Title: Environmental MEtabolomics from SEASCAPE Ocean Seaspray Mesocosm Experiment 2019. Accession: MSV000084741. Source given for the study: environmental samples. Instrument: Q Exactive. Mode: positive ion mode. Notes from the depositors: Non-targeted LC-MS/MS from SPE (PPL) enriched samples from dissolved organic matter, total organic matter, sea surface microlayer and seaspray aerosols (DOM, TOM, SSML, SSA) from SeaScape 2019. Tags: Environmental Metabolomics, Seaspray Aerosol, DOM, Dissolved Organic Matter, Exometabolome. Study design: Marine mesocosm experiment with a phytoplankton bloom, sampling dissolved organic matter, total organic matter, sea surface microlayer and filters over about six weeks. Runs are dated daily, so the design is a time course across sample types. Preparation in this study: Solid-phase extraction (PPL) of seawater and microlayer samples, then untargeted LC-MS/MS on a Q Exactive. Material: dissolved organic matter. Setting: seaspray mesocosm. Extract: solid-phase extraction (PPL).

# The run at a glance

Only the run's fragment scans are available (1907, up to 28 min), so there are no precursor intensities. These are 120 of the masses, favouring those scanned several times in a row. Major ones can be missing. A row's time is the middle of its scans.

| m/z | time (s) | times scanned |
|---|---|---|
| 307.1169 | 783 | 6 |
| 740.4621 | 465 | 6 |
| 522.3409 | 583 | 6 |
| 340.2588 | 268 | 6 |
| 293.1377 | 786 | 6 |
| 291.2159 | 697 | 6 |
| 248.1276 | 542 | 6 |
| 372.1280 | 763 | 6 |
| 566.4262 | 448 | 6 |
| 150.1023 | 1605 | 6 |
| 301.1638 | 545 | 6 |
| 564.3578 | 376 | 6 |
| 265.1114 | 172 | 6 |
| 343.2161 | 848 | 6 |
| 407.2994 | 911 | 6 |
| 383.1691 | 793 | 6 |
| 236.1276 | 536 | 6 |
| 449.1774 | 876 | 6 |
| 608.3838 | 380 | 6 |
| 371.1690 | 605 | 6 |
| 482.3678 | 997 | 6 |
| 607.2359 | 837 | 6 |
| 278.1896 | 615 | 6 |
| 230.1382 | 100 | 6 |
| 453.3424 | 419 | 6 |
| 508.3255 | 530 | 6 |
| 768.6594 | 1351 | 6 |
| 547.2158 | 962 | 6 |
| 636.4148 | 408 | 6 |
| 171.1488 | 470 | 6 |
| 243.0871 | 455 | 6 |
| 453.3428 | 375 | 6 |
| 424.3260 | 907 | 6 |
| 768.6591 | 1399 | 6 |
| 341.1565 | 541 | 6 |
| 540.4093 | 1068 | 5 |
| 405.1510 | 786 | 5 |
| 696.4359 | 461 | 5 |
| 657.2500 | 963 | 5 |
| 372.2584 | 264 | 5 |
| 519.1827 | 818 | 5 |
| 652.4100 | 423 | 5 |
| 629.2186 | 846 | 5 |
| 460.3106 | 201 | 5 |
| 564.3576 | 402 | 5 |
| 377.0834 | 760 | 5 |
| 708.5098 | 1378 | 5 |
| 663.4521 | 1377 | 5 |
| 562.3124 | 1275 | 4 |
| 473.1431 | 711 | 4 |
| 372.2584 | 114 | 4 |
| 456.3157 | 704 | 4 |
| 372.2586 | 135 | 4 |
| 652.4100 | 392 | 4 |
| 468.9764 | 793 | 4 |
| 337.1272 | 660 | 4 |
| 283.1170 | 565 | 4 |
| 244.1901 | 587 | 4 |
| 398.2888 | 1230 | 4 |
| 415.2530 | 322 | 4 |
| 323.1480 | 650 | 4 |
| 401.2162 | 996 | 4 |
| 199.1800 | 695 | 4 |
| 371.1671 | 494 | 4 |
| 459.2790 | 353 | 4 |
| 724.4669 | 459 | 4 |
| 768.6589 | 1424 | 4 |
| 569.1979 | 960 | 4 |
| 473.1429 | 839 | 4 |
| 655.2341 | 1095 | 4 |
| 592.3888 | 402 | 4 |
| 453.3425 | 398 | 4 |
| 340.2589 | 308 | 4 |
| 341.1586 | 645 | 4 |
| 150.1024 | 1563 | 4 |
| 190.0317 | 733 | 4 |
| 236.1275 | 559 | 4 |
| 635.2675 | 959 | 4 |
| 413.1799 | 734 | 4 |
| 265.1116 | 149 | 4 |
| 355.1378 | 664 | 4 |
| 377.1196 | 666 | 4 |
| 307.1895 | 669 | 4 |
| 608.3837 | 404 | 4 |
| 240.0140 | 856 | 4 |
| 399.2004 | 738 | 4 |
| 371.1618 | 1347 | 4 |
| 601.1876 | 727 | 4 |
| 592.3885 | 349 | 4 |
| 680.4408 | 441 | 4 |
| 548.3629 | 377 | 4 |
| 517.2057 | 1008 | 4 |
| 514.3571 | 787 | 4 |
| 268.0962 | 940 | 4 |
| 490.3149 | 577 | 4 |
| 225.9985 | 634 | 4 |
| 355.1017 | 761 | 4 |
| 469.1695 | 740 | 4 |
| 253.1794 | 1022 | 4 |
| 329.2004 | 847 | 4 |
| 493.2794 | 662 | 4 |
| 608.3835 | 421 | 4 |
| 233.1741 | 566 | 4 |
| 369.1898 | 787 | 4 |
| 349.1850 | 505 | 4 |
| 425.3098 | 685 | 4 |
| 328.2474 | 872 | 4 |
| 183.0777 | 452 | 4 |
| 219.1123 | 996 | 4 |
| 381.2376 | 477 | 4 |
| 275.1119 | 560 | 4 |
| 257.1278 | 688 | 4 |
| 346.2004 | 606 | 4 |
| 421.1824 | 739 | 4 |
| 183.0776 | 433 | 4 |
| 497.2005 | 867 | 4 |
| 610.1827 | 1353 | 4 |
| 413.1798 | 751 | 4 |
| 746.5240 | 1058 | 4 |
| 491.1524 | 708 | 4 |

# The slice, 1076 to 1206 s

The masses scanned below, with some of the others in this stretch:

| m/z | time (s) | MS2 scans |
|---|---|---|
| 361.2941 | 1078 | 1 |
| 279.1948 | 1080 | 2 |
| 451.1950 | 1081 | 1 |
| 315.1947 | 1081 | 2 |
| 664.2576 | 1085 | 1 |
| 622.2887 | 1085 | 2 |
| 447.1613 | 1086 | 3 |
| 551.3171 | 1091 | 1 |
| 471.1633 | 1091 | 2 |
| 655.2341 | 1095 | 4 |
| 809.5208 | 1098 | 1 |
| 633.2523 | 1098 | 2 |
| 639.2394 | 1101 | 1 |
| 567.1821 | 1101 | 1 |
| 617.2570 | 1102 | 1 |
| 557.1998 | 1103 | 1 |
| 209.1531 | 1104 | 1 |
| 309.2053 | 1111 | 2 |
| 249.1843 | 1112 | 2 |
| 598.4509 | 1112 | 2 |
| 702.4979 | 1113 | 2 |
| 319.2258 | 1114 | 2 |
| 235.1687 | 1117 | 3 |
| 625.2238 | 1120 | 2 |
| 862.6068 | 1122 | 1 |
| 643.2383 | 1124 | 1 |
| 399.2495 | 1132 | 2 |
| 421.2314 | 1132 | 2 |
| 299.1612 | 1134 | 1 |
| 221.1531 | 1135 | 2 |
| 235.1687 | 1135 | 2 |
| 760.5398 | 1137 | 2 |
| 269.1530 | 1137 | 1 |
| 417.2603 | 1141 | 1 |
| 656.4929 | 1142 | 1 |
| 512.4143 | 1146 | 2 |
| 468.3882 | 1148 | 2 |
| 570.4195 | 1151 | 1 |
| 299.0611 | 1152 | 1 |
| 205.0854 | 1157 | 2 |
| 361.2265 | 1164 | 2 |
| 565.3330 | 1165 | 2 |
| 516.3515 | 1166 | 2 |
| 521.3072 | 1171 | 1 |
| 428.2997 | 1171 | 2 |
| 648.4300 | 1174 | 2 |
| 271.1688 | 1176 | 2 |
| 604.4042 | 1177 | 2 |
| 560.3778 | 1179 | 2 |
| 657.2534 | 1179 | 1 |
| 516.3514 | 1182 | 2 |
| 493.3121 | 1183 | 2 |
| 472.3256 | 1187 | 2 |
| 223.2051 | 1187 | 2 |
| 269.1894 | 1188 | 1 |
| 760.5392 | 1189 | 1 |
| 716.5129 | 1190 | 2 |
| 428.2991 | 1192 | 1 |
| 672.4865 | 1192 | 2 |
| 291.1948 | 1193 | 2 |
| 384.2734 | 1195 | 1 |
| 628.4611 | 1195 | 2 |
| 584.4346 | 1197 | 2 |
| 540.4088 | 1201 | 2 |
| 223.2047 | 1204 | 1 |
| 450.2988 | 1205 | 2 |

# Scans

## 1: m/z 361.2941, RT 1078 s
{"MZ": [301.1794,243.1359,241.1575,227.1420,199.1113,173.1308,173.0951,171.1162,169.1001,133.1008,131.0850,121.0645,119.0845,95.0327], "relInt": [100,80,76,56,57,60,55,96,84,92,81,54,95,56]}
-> Ion formula probably C20H41O5+. A better scan would help confirm this.

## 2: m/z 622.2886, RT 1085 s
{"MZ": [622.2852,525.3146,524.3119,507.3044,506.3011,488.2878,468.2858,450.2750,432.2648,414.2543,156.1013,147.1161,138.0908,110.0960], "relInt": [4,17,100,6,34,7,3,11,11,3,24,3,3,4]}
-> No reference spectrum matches. No confident formula. Losses from the precursor: H3PO4 to 524.3119. Low-mass fragments fit 156.1013 C8H14NO2+.

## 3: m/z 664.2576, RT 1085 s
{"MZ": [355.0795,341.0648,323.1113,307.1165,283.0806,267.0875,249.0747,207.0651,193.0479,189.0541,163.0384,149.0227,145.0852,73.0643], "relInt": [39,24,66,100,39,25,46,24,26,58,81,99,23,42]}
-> The ion is C32H42NO14+. (p = 0.94).
Fragment ions: 73.0643 = C4H9O+; 145.0852 = C7H13O3+; 149.0227 = C8H5O3+; 163.0384 = C9H7O3+; 189.0541 = C11H9O3+; 207.0651 = C11H11O4+; 249.0747 = C13H13O5+; 267.0875 = C16H13NO3+•; 283.0806 = C13H15O7+; 307.1165 = C16H19O6+; 323.1113 = C16H19O7+; 341.0648 = C18H13O7+; 355.0795 = C19H15O7+

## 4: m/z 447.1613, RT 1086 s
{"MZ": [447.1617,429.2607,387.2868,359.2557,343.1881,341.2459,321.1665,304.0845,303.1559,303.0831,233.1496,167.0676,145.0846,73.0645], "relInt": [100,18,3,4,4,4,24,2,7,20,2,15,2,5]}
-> Ion formula probably C21H28NaO9+.

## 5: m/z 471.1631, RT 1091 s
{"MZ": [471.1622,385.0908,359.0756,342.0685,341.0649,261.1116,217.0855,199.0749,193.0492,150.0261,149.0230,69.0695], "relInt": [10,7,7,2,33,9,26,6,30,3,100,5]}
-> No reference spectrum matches. Candidate ion formulas, none certain: C25H27O9+ 0.71. Assuming C25H27O9+: peaks explained: 385.0908 C20H17O8+, 359.0756 C18H15O8+, 341.0649 C18H13O7+, 261.1116 C15H17O4+, 217.0855 C13H13O3+, 199.0749 C13H11O2+, 193.0492 C10H9O4+, 149.0230 C8H5O3+, 69.0695 C5H9+.

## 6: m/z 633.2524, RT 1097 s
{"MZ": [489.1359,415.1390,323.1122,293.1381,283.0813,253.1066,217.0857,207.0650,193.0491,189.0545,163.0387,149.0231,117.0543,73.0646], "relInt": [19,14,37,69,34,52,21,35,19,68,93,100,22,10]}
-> Ion formula probably C32H41O13+. (p = 0.65).
Fragment ions: 73.0646 = C4H9O+; 117.0543 = C5H9O3+; 149.0231 = C8H5O3+; 163.0387 = C9H7O3+; 189.0545 = C11H9O3+; 193.0491 = C10H9O4+; 207.0650 = C11H11O4+; 217.0857 = C13H13O3+; 253.1066 = C13H17O5+; 283.0813 = C13H15O7+; 293.1381 = C16H21O5+; 323.1122 = C16H19O7+

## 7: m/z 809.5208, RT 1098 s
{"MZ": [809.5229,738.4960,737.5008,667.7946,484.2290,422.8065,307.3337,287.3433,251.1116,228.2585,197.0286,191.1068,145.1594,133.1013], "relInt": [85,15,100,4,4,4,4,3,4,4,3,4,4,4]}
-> C39H78NaO15+; most likely C39H78O15 as [M+Na]+. No structure assigned. This ion alone may not settle the call. (p = 0.72).
Fragment ions: 251.1116 = C10H19O7+; 809.5229 = C39H78NaO15+ precursor

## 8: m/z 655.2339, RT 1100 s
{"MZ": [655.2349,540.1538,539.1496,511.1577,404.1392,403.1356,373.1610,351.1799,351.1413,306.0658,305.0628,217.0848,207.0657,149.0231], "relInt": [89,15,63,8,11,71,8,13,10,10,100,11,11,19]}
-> C32H40NaO13+; most likely C32H40O13 as [M+Na]+. No structure assigned. (p = 0.81).
Fragment ions: 149.0231 = C8H5O3+; 217.0848 = C13H13O3+; 305.0628 = C13H14NaO7+; 351.1413 = C16H24NaO7+; 351.1799 = C19H27O6+; 373.1610 = C19H26NaO6+; 403.1356 = C19H24NaO8+; 511.1577 = C27H27O10+; 539.1496 = C26H28NaO11+; 655.2349 = C32H40NaO13+ precursor

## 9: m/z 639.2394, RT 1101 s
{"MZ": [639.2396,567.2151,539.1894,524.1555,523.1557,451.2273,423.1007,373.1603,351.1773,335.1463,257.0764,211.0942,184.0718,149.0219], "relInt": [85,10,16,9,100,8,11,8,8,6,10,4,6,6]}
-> C32H40NaO12+; most likely C32H40O12 as [M+Na]+. No structure assigned. (p = 0.85).
Fragment ions: 149.0219 = C8H5O3+; 335.1463 = C16H24NaO6+; 351.1773 = C17H28NaO6+; 373.1603 = C19H26NaO6+; 523.1557 = C26H28NaO10+; 539.1894 = C29H31O10+; 639.2396 = C32H40NaO12+ precursor

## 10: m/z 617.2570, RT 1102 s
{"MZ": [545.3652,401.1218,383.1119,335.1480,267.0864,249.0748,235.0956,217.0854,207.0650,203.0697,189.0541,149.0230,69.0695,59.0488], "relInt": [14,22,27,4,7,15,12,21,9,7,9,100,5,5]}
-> Elutes with scan 9, and the two masses fit one molecule, C32H40O12, as [M+Na]+ there and [M+H]+ here. So this ion is probably C32H41O12+.
Fragment ions: 59.0488 = C3H7O+; 69.0695 = C5H9+; 149.0230 = C8H5O3+; 189.0541 = C11H9O3+; 203.0697 = C12H11O3+; 207.0650 = C11H11O4+; 217.0854 = C13H13O3+; 235.0956 = C13H15O4+; 249.0748 = C13H13O5+; 267.0864 = C13H15O6+; 335.1480 = C18H23O6+; 383.1119 = C21H19O7+; 401.1218 = C21H21O8+

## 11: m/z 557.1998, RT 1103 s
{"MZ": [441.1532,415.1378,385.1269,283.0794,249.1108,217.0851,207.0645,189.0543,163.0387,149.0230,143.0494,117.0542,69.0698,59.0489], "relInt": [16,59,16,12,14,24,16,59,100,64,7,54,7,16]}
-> Ion formula probably C29H33O11+. (p = 0.82).
Fragment ions: 59.0489 = C3H7O+; 69.0698 = C5H9+; 117.0542 = C5H9O3+; 143.0494 = C10H7O+; 149.0230 = C8H5O3+; 163.0387 = C9H7O3+; 189.0543 = C11H9O3+; 207.0645 = C11H11O4+; 217.0851 = C13H13O3+; 249.1108 = C14H17O4+; 283.0794 = C13H15O7+; 385.1269 = C21H21O7+; 415.1378 = C22H23O8+; 441.1532 = C24H25O8+

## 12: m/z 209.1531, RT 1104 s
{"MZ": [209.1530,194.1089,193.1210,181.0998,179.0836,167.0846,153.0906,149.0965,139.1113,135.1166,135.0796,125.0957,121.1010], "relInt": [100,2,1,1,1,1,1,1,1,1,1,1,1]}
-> The ion is C13H21O2+. A better scan would help confirm this. (p = 0.97).
Fragment ions: 121.1010 = C9H13+ loss of C4H8O2; 125.0957 = C8H13O+ loss of C5H8O; 135.0796 = C9H11O+ loss of C4H10O; 135.1166 = C10H15+ loss of C3H6O2; 139.1113 = C9H15O+ loss of C4H6O; 149.0965 = C10H13O+ loss of C3H8O; 153.0906 = C9H13O2+ loss of C4H8; 193.1210 = C12H17O2+ loss of CH4; 209.1530 = C13H21O2+ precursor

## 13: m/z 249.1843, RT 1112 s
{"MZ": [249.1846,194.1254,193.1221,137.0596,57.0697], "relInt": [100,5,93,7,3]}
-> [M+H]+ of C16H24O2, probably 3',5'-Bis(tert-butyl)-4'-hydroxyacetophenone, CC(=O)c1cc(C(C)(C)C)c(O)c(C(C)(C)C)c1. (p = 0.75).
Chance of each structure for C16H24O2 [M+H]+: 3',5'-Bis(tert-butyl)-4'-hydroxyacetophenone, CC(=O)c1cc(C(C)(C)C)c(O)c(C(C)(C)C)c1 0.75; 1-(3,5-ditert-butyl-2-hydroxyphenyl)ethanone, CC(=O)c1cc(C(C)(C)C)cc(C(C)(C)C)c1O 0.03; 7-tert-butyl-2,2,8-trimethyl-3,4-dihydrochromen-6-ol, Cc1c2c(cc(O)c1C(C)(C)C)CCC(C)(C)O2 0.03; not listed 0.19
Fragment ions: 137.0596 = C8H9O2+; 193.1221 = C12H17O2+ (piece *c1cc(C(C)=O)cc(C(C)(C)C)c1O); 249.1846 = C16H25O2+ precursor

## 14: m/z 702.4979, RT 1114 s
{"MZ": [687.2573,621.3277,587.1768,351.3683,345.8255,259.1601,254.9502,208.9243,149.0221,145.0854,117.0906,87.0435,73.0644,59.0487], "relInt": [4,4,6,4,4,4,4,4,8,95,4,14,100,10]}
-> Ion formula probably C34H72NO13+. (p = 0.68).
Fragment ions: 59.0487 = C3H7O+; 73.0644 = C4H9O+; 87.0435 = C4H7O2+; 145.0854 = C7H13O3+; 149.0221 = C8H5O3+

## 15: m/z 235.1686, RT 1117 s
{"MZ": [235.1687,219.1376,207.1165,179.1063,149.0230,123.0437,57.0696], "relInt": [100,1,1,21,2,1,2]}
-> [M+H]+ of C15H22O2, probably 3,5-Ditert-butyl-4-hydroxybenzaldehyde, CC(C)(C)c1cc(C=O)cc(C(C)(C)C)c1O. (p = 0.86).
Chance of each structure for C15H22O2 [M+H]+: 3,5-Ditert-butyl-4-hydroxybenzaldehyde, CC(C)(C)c1cc(C=O)cc(C(C)(C)C)c1O 0.86; 3,5-Di-tert-butylsalicylaldehyde, CC(C)(C)c1cc(C=O)c(O)c(C(C)(C)C)c1 0.06; not listed 0.08
Fragment ions: 57.0696 = C4H9+ (piece *C(C)(C)C); 179.1063 = C11H15O2+ (piece *c1cc(C=O)cc(C(C)(C)C)c1O); 235.1687 = C15H23O2+ precursor

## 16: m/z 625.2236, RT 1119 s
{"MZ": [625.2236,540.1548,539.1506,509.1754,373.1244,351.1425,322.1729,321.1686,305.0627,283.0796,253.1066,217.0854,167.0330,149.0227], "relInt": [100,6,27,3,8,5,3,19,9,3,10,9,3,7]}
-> Ion formula probably C31H38NaO12+. (p = 0.53).
Fragment ions: 149.0227 = C8H5O3+; 167.0330 = C8H7O4+; 217.0854 = C13H13O3+; 253.1066 = C13H17O5+; 283.0796 = C13H15O7+; 305.0627 = C13H14NaO7+; 321.1686 = C18H25O5+; 351.1425 = C18H23O7+; 373.1244 = C18H22NaO7+; 509.1754 = C26H30NaO9+; 539.1506 = C26H28NaO11+ loss of C5H10O; 625.2236 = C31H38NaO12+ precursor

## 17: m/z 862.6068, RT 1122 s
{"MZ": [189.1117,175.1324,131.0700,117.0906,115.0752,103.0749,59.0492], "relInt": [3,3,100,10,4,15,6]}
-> Ion formula probably C42H88NO16+. (p = 0.57).
Chance of each structure for C42H84O16 [M+NH4]+: CC(O)COC(C)COC(C)COC(C)COC(C)COC(C)COC(C)COC(C)COC(C)COC(C)COC(C)COC(C)COC(C)COC(C)C(=O)O (in silico) 0.08; CC(O)COC(C)COC(C)COC(C)COC(C)COC(C)COC(C)COC(C)COC(C)COC(C)COC(C)COC(C)COC(C)COCCC(=O)O 0.05; not listed 0.87
Fragment ions: 59.0492 = C3H7O+; 103.0749 = C5H11O2+; 117.0906 = C6H13O2+; 131.0700 = C6H11O3+

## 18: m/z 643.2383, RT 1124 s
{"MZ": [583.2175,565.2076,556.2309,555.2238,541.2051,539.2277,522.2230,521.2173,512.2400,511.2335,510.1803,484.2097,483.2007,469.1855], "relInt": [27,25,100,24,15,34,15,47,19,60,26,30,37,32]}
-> C34H35N4O9+; most likely C34H34N4O9 as [M+H]+. No structure assigned. (p = 0.81).
Fragment ions: 484.2097 = C30H30NO5+; 510.1803 = C33H24N3O3+; 521.2173 = C31H29N4O4+; 539.2277 = C31H31N4O5+; 541.2051 = C30H29N4O6+; 556.2309 = C33H34NO7+ loss of CHN3O2; 583.2175 = C32H31N4O7+ loss of C2H4O2

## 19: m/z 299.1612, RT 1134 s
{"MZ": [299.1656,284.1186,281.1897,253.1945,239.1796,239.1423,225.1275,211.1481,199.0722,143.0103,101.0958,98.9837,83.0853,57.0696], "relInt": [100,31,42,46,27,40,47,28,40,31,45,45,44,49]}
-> Ion formula probably C12H28O6P+. A better scan would help confirm this.

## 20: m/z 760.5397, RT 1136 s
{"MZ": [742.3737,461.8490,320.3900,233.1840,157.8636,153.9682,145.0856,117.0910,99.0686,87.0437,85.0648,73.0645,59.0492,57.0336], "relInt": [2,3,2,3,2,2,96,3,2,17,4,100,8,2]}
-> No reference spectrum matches. No confident formula. Low-mass fragments fit 145.0856 C7H13O3+, 87.0437 C4H7O2+, 73.0645 C4H9O+, 59.0492 C3H7O+.

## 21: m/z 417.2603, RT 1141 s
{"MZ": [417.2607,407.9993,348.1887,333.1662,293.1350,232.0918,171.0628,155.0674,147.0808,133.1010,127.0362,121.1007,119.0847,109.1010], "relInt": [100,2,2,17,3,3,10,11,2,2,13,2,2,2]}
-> Ion formula probably C23H38NaO5+. (p = 0.51).
Fragment ions: 109.1010 = C8H13+; 119.0847 = C9H11+; 121.1007 = C9H13+; 127.0362 = C4H8NaO3+; 133.1010 = C10H13+; 147.0808 = C10H11O+; 155.0674 = C6H12NaO3+; 171.0628 = C6H12NaO4+; 293.1350 = C14H22NaO5+; 333.1662 = C17H26NaO5+ loss of C6H12; 417.2607 = C23H38NaO5+ precursor

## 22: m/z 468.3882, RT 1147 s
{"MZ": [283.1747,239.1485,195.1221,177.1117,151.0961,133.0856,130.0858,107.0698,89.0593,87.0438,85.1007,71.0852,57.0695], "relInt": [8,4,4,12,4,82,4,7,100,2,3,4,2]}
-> C24H54NO7+; most likely C24H50O7 as [M+NH4]+. No structure assigned. (p = 0.83). Likely class: Organooxygen compounds.
Chance of each structure for C24H50O7 [M+NH4]+: Hexaethylene glycol monododecyl ether, CCCCCCCCCCCCOCCOCCOCCOCCOCCOCCO 0.38; CCCCCCCCCCC(C)OCCOCCOCCOCCOCCOCCO (in silico) 0.05; not listed 0.57
Fragment ions: 107.0698 = C4H11O3+; 195.1221 = C8H19O5+; 239.1485 = C10H23O6+; 283.1747 = C12H27O7+

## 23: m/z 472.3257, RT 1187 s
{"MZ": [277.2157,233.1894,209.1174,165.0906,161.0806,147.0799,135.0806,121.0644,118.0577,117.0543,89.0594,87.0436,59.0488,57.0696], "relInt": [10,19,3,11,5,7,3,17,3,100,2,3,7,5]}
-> C25H46NO7+; most likely C25H42O7 as [M+NH4]+. No structure assigned. (p = 0.97). Likely class: Benzene and substituted derivatives.
Chance of each structure for C25H42O7 [M+NH4]+: COC(=O)COCCOCCOCCOCCOc1ccc(C(C)(C)CC(C)(C)C)cc1 (in silico) 0.21; CCCCCCCCc1ccc(OCCOCCOCCOCCOCC(=O)OC)cc1 0.04; not listed 0.75
Fragment ions: 57.0696 = C4H9+; 59.0488 = C3H7O+; 117.0543 = C5H9O3+; 121.0644 = C8H9O+; 147.0799 = C10H11O+; 161.0806 = C7H13O4+; 165.0906 = C10H13O2+; 233.1894 = C16H25O+; 277.2157 = C18H29O2+

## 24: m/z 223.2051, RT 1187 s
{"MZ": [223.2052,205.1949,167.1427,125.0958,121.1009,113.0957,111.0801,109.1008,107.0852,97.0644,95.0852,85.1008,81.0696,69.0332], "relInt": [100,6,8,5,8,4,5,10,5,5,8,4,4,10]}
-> C15H27O+; most likely C15H26O as [M+H]+. No structure assigned. (p = 0.72).
Fragment ions: 69.0332 = C4H5O+; 81.0696 = C6H9+; 85.1008 = C6H13+; 95.0852 = C7H11+; 97.0644 = C6H9O+; 107.0852 = C8H11+; 109.1008 = C8H13+; 111.0801 = C7H11O+; 113.0957 = C7H13O+; 121.1009 = C9H13+; 125.0958 = C8H13O+ loss of C7H14; 167.1427 = C11H19O+ loss of C4H8; 205.1949 = C15H25+ loss of H2O; 223.2052 = C15H27O+ precursor

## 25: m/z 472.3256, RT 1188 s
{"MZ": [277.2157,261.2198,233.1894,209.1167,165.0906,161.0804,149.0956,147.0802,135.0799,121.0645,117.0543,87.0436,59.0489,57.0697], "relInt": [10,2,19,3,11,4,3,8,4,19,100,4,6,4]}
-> C25H46NO7+; most likely C25H42O7 as [M+NH4]+. No structure assigned. (p = 0.97). Likely class: Benzene and substituted derivatives.
Chance of each structure for C25H42O7 [M+NH4]+: COC(=O)COCCOCCOCCOCCOc1ccc(C(C)(C)CC(C)(C)C)cc1 (in silico) 0.21; CCCCCCCCc1ccc(OCCOCCOCCOCCOCC(=O)OC)cc1 0.04; not listed 0.75
Fragment ions: 59.0489 = C3H7O+; 117.0543 = C5H9O3+; 121.0645 = C8H9O+; 147.0802 = C10H11O+; 161.0804 = C7H13O4+; 165.0906 = C10H13O2+; 233.1894 = C16H25O+; 277.2157 = C18H29O2+

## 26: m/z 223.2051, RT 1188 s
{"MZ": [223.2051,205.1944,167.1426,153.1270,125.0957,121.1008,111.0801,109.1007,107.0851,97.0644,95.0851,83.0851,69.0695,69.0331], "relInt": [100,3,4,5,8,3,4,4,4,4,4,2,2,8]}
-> C15H27O+; most likely C15H26O as [M+H]+. No structure assigned. (p = 0.97).
Chance of each structure for C15H26O [M+H]+: 3-heptyl-5,5-dimethylcyclohex-2-en-1-one, CCCCCCCC1=CC(=O)CC(C)(C)C1 0.43; not listed 0.57
Fragment ions: 69.0331 = C4H5O+; 69.0695 = C5H9+; 83.0851 = C6H11+; 95.0851 = C7H11+; 97.0644 = C6H9O+; 107.0851 = C8H11+; 109.1007 = C8H13+; 111.0801 = C7H11O+; 121.1008 = C9H13+; 125.0957 = C8H13O+ loss of C7H14; 153.1270 = C10H17O+ loss of C5H10; 167.1426 = C11H19O+ loss of C4H8; 205.1944 = C15H25+ loss of H2O; 223.2051 = C15H27O+ precursor

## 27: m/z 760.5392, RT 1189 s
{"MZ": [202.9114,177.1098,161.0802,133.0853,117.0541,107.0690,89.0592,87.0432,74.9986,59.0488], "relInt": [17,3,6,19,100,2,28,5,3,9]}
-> Tentatively CCCCCCCCCCCCOCCOCCOCCOCCOCCOCCOCCOCCOCCOCCOCCOCC(=O)OC or a related isomer (C37H74O14, [M+NH4]+). (p = 0.50). Likely class: Carboxylic acids and derivatives.
Chance of each structure for C37H74O14 [M+NH4]+: CCCCCCCCCCCCOCCOCCOCCOCCOCCOCCOCCOCCOCCOCCOCCOCC(=O)OC 0.31; not listed 0.69
Fragment ions: 59.0488 = C3H7O+; 87.0432 = C4H7O2+; 89.0592 = C4H9O2+; 117.0541 = C5H9O3+; 133.0853 = C6H13O3+; 161.0802 = C7H13O4+

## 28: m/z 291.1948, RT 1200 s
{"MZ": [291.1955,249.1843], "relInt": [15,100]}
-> The ion is C18H27O3+. (p = 0.99).
Fragment ions: 249.1843 = C16H25O2+ loss of C2H2O; 291.1955 = C18H27O3+ precursor

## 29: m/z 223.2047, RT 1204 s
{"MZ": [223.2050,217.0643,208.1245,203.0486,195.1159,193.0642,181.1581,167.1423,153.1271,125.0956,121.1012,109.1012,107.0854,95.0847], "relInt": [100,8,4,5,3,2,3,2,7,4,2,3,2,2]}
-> C15H27O+; most likely C15H26O as [M+H]+. No structure assigned.

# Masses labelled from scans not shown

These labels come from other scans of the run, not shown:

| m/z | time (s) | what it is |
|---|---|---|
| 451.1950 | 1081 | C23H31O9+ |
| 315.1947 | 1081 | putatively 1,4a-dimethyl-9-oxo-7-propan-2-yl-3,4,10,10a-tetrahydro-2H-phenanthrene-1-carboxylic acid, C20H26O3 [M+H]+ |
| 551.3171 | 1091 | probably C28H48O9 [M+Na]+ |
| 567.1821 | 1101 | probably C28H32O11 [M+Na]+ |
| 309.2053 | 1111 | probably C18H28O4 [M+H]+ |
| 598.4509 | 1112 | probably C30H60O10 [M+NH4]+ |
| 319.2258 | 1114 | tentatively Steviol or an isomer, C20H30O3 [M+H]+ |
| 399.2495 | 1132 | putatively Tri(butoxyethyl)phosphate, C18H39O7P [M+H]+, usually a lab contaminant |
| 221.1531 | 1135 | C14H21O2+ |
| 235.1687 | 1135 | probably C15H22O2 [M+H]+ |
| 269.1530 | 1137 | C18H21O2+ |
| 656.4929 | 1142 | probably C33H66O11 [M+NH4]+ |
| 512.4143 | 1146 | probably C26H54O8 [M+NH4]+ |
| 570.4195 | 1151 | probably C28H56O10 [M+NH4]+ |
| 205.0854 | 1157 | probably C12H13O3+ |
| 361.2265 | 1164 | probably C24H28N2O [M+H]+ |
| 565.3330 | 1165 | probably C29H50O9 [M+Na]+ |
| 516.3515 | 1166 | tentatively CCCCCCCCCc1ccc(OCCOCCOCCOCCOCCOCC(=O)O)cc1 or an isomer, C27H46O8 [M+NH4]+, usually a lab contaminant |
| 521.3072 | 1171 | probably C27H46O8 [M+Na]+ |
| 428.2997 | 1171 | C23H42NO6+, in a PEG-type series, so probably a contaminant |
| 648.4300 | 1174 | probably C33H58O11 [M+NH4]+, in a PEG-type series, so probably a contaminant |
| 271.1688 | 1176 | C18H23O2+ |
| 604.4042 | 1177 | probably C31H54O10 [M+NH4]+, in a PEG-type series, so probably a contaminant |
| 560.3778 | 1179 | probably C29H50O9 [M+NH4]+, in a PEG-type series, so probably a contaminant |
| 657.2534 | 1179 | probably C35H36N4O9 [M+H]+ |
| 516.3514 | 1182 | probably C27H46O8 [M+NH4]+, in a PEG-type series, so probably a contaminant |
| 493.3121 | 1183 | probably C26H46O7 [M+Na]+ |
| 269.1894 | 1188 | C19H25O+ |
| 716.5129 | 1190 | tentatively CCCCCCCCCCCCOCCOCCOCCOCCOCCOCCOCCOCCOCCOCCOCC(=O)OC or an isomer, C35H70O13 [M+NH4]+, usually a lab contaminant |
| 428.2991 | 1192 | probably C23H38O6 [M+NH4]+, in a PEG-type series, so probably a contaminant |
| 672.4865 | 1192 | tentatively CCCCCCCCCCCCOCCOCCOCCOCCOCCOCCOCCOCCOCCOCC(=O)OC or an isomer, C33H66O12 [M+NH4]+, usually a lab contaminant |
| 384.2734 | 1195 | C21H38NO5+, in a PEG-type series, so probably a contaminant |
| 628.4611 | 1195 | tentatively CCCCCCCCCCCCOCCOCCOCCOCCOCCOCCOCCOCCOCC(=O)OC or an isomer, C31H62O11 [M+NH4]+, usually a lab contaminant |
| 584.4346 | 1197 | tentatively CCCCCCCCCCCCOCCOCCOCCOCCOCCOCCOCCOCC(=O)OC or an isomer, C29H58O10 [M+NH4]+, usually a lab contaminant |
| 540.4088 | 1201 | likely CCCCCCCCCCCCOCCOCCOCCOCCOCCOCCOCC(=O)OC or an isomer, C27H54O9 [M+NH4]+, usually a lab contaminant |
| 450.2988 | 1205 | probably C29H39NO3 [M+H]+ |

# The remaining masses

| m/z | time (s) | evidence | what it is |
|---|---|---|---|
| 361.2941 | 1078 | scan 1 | tentatively C20H41O5+ |
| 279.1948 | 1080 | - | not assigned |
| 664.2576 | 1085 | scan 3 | C32H42NO14+ |
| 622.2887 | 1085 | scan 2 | not assigned |
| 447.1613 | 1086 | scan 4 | tentatively C21H28NaO9+ |
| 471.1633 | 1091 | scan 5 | not assigned |
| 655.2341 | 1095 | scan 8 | probably C32H40O13 [M+Na]+ |
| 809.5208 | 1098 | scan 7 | probably C39H78O15 [M+Na]+ |
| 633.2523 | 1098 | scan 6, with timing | probably [M+H]+ of the molecule that gives 655.2341 (C32H40O13) |
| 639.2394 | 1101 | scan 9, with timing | probably [M+Na]+ of the molecule that gives 617.2570 (C32H40O12) |
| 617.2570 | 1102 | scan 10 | probably C32H40O12 [M+H]+ |
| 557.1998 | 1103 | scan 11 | tentatively C29H33O11+ |
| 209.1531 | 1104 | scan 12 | probably C13H21O2+ |
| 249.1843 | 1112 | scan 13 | likely 3',5'-Bis(tert-butyl)-4'-hydroxyacetophenone, C16H24O2 [M+H]+, usually a lab contaminant |
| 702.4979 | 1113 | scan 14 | tentatively C34H72NO13+ |
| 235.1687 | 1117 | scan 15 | likely 3,5-Ditert-butyl-4-hydroxybenzaldehyde, C15H22O2 [M+H]+, usually a lab contaminant |
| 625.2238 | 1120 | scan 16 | tentatively C31H38NaO12+ |
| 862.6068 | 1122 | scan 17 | tentatively C42H88NO16+ |
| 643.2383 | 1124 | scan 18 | probably C34H34N4O9 [M+H]+ |
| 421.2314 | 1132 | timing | probably [M+Na]+ of the molecule that gives 399.2495 (putatively Tri(butoxyethyl)phosphate), usually a lab contaminant |
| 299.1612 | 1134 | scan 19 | tentatively C12H28O6P+ |
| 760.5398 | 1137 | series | probably a PEG-type polymer or detergent, one of a series with steps of C2H4O |
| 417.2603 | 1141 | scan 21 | tentatively C23H38NaO5+ |
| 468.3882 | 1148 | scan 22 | probably C24H50O7 [M+NH4]+ |
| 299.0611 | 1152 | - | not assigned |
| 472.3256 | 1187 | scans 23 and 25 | probably C25H42O7 [M+NH4]+, in a PEG-type series, so probably a contaminant |
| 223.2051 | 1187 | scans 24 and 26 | probably C15H26O [M+H]+ |
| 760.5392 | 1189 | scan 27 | tentatively CCCCCCCCCCCCOCCOCCOCCOCCOCCOCCOCCOCCOCCOCCOCCOCC(=O)OC or an isomer, C37H74O14 [M+NH4]+, usually a lab contaminant |
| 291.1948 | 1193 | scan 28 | C18H27O3+ |
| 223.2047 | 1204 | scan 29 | probably C15H26O [M+H]+ |

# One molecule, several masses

- At 1095 s, 2 masses probably come from one molecule, C32H40O13: 655.2341 [M+Na]+ and 633.2523 [M+H]+.
- At 1102 s, 2 masses probably come from one molecule, C32H40O12: 617.2570 [M+H]+ and 639.2394 [M+Na]+.
- At 1132 s, 2 masses probably come from one molecule, putatively Tri(butoxyethyl)phosphate (C18H39O7P), usually a lab contaminant: 399.2495 [M+H]+ and 421.2314 [M+Na]+.